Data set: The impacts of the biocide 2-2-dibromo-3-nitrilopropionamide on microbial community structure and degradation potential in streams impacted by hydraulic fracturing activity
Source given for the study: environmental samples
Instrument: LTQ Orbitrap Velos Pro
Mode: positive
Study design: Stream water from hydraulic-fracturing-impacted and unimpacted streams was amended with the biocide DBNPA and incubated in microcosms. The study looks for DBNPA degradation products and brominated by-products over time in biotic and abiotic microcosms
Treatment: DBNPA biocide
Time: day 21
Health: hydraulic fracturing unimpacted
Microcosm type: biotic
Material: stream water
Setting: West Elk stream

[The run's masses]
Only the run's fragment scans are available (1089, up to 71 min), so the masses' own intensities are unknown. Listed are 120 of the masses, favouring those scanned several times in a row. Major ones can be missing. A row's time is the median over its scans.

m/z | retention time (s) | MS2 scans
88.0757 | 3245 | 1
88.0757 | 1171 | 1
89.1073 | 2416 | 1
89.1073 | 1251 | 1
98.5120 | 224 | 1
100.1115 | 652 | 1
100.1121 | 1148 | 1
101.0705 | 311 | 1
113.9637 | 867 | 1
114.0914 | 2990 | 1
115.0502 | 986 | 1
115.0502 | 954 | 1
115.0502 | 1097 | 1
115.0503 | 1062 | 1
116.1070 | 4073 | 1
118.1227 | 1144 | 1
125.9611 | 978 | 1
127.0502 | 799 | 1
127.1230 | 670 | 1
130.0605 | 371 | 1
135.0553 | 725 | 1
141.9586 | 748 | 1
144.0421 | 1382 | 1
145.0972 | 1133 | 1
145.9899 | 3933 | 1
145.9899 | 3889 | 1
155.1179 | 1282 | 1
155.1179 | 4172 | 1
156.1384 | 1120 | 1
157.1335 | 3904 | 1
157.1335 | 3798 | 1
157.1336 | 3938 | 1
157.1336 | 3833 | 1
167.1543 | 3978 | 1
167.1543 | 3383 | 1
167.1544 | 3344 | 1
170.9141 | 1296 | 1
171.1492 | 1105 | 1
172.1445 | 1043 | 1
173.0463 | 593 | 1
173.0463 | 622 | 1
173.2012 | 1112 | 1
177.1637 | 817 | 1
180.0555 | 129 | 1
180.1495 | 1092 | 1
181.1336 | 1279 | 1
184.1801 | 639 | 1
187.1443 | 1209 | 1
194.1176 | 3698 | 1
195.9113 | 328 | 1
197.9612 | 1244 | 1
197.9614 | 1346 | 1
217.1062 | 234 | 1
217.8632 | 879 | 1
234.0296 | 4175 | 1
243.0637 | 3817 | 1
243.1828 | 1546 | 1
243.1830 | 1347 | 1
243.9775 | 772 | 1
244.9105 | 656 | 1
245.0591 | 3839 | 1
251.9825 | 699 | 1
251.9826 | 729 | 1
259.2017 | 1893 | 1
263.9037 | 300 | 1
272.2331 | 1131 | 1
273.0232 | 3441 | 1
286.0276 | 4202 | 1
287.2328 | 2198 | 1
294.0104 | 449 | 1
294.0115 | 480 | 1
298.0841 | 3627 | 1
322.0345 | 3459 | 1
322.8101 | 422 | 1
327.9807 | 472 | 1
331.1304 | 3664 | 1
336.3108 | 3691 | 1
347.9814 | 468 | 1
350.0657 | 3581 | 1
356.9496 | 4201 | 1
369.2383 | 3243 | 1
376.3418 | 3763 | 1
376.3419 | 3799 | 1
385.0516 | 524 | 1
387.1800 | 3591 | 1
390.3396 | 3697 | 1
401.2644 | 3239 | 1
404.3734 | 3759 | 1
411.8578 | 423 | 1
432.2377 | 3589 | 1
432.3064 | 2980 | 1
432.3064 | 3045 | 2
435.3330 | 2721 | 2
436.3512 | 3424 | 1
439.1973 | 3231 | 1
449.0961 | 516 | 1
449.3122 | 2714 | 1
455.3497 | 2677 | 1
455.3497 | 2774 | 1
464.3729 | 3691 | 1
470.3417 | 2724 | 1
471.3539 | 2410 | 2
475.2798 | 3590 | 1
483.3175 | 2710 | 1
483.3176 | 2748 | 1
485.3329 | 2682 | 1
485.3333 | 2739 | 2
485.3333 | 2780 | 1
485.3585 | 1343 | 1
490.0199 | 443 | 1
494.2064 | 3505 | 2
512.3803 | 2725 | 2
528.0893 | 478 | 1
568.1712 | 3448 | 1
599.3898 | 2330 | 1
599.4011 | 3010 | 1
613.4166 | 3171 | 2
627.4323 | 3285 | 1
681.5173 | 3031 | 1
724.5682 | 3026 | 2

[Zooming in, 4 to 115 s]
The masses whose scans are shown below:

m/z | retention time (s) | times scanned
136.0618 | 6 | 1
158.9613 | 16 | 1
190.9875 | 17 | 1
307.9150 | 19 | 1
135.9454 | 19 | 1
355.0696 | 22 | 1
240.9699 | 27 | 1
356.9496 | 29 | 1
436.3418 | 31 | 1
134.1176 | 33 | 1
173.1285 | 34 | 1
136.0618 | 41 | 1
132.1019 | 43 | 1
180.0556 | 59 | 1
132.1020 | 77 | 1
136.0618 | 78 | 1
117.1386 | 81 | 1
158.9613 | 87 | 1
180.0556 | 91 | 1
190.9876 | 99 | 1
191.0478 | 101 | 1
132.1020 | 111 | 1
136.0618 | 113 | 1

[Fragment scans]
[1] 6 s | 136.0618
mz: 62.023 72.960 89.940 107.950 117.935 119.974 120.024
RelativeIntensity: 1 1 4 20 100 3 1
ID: Best ion formula, uncertain: C5H6N5+. Some main peaks are unassigned, so the spectrum may be mixed.

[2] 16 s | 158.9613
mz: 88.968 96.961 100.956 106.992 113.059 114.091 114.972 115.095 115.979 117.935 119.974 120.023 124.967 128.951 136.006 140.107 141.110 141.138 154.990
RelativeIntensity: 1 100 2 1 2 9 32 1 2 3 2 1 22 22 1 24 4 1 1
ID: Reads as salt cluster ion.

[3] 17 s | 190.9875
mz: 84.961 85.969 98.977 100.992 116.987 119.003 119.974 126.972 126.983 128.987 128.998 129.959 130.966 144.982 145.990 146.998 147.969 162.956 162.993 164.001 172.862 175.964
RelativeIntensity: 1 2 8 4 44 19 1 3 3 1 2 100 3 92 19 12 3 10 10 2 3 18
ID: Likely iron adduct ion: FeC4H9NO4+.

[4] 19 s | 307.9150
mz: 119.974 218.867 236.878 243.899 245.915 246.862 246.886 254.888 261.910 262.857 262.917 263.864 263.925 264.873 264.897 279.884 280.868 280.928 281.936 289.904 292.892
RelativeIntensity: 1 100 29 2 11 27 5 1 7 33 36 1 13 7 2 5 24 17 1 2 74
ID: Reads as inorganic or metal-containing ion.

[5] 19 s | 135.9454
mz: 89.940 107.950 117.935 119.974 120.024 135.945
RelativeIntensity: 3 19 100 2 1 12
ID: Reads as inorganic or metal-containing ion.

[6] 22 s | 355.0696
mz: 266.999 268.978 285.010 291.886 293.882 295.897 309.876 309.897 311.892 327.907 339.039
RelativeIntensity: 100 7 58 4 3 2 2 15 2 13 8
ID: Reads as siloxane background ion.

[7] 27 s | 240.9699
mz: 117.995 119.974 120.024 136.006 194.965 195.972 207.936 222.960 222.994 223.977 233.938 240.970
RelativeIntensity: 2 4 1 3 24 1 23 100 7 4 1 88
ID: Reads as inorganic or metal-containing ion.

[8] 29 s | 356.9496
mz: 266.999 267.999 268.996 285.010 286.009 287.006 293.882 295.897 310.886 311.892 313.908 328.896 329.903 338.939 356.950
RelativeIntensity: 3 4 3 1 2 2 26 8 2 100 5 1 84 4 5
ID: Reads as inorganic or metal-containing ion.

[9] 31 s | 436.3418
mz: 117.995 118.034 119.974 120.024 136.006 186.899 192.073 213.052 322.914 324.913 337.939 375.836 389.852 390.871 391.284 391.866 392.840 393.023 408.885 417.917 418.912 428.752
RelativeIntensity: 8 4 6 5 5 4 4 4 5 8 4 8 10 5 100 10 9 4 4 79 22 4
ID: Losses from the precursor: C2H7N to 391.284. Best ion formula, uncertain: C26H46NO4+. Some main peaks are unassigned, so the spectrum may be mixed.

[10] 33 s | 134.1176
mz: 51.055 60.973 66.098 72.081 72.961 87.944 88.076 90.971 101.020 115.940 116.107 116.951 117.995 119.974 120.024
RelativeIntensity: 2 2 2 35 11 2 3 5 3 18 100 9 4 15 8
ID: Losses from the precursor: H2O to 116.107. Best ion formula, uncertain: C6H16NO2+. The call may need more than this one scan.

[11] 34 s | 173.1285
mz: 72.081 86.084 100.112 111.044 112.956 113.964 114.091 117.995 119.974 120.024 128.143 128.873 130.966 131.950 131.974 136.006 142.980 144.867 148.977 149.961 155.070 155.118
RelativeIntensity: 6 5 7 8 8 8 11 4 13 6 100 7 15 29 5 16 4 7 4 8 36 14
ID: Losses from the precursor: H2O to 155.118. Best ion formula, uncertain: C8H17N2O2+. A better scan would help confirm this. Some main peaks are unassigned, so the spectrum may be mixed.

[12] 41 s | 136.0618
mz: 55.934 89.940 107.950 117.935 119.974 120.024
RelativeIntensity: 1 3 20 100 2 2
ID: Best ion formula, uncertain: C5H6N5+. Some main peaks are unassigned, so the spectrum may be mixed.

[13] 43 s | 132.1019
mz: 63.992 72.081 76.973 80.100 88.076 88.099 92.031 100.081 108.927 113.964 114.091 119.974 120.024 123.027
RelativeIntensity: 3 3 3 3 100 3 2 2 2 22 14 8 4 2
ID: Losses from the precursor: H2O to 114.091. Ion C6H14NO2+, likely [M+H]+ of C6H13NO2; structure open. A better scan would help confirm this.
Ranked candidates for C6H13NO2 [M+H]+: 4-(2-Hydroxyethyl)morpholine, OCCN1CCOCC1: 12%; not listed: 88%

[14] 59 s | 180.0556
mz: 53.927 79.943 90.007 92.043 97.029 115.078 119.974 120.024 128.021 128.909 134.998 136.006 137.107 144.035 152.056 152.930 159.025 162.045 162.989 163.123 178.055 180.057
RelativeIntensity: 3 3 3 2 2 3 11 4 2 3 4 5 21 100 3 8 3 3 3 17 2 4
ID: Losses from the precursor: 2 H2O to 144.035.

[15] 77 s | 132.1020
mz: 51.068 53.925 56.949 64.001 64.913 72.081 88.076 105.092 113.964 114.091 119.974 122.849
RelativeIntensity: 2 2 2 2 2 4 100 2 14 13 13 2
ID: Ion C6H14NO2+, likely [M+H]+ of C6H13NO2; structure open.

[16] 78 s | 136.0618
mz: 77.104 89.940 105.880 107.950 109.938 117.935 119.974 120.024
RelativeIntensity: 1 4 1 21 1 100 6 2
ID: Best ion formula, uncertain: C5H6N5+. Some main peaks are unassigned, so the spectrum may be mixed.

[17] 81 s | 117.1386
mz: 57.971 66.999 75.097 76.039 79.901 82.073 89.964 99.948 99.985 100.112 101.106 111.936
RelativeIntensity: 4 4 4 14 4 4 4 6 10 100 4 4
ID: Ion C6H17N2+, likely [M+H]+ of C6H16N2; structure open. Class: Organonitrogen compounds.
Ranked candidates for C6H16N2 [M+H]+: 1,6-Hexanediamine, NCCCCCCN: 27%; 1-N'-butylethane-1,1-diamine, CCCCNC(C)N: 4%; not listed: 69%

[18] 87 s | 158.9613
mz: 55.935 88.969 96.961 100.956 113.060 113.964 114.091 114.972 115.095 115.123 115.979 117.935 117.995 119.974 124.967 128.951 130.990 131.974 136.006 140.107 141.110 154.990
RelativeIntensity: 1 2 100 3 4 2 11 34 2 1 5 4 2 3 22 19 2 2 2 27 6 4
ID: Reads as salt cluster ion.

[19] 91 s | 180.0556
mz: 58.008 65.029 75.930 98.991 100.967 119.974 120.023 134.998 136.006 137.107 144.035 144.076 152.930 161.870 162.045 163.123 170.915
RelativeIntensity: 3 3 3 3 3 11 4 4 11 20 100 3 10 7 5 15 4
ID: Losses from the precursor: 2 H2O to 144.035.

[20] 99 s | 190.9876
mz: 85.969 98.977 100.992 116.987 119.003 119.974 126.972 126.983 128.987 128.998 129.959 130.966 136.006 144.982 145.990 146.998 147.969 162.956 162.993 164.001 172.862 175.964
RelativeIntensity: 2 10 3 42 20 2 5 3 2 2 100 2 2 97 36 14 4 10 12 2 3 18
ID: Likely iron adduct ion: FeC4H9NO4+.

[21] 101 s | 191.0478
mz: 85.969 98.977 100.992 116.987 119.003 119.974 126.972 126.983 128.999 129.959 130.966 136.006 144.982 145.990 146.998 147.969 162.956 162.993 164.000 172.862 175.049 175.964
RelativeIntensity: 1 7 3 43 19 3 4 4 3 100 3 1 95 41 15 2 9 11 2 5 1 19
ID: Reads as metal adduct ion.

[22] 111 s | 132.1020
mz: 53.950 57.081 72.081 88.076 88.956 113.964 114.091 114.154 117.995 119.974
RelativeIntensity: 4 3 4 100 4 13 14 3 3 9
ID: Ion C6H14NO2+, likely [M+H]+ of C6H13NO2; structure open.

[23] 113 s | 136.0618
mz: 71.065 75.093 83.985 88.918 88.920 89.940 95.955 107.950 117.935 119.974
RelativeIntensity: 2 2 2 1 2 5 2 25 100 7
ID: Best ion formula, uncertain: C5H6N5+. Some main peaks are unassigned, so the spectrum may be mixed.

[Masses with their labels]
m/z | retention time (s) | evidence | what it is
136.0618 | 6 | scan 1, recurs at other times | tentatively C5H6N5+ (the spectrum may be mixed) (perhaps background, or a peak's tail)
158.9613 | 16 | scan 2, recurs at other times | probably a salt cluster ion (perhaps background, or a peak's tail)
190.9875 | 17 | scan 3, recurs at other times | probably an iron adduct ion (perhaps background, or a peak's tail)
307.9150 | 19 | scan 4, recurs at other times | probably an inorganic or metal-containing ion (perhaps background, or a peak's tail)
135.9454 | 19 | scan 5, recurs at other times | probably an inorganic or metal-containing ion (perhaps background, or a peak's tail)
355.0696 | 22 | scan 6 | probably a siloxane background ion
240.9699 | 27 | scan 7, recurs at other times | probably an inorganic or metal-containing ion (perhaps background, or a peak's tail)
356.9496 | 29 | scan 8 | probably an inorganic or metal-containing ion
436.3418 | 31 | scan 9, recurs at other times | tentatively C26H46NO4+ (the spectrum may be mixed) (perhaps background, or a peak's tail)
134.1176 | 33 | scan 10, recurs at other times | tentatively C6H16NO2+ (perhaps background, or a peak's tail)
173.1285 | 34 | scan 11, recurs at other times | tentatively C8H17N2O2+ (the spectrum may be mixed) (perhaps background, or a peak's tail)
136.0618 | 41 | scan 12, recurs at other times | tentatively C5H6N5+ (the spectrum may be mixed) (perhaps background, or a peak's tail)
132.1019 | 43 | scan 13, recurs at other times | probably C6H13NO2 [M+H]+ (perhaps background, or a peak's tail)
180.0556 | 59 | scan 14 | not assigned
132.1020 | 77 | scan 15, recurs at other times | probably C6H13NO2 [M+H]+ (perhaps background, or a peak's tail)
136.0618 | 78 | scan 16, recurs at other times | tentatively C5H6N5+ (the spectrum may be mixed) (perhaps background, or a peak's tail)
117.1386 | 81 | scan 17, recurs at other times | probably C6H16N2 [M+H]+ (perhaps background, or a peak's tail)
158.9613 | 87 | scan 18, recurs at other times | probably a salt cluster ion (perhaps background, or a peak's tail)
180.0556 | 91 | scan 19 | not assigned
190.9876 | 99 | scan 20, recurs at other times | probably an iron adduct ion (perhaps background, or a peak's tail)
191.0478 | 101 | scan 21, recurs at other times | probably a metal adduct ion (perhaps background, or a peak's tail)
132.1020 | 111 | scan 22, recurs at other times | probably C6H13NO2 [M+H]+ (perhaps background, or a peak's tail)
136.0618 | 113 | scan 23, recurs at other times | tentatively C5H6N5+ (the spectrum may be mixed) (perhaps background, or a peak's tail)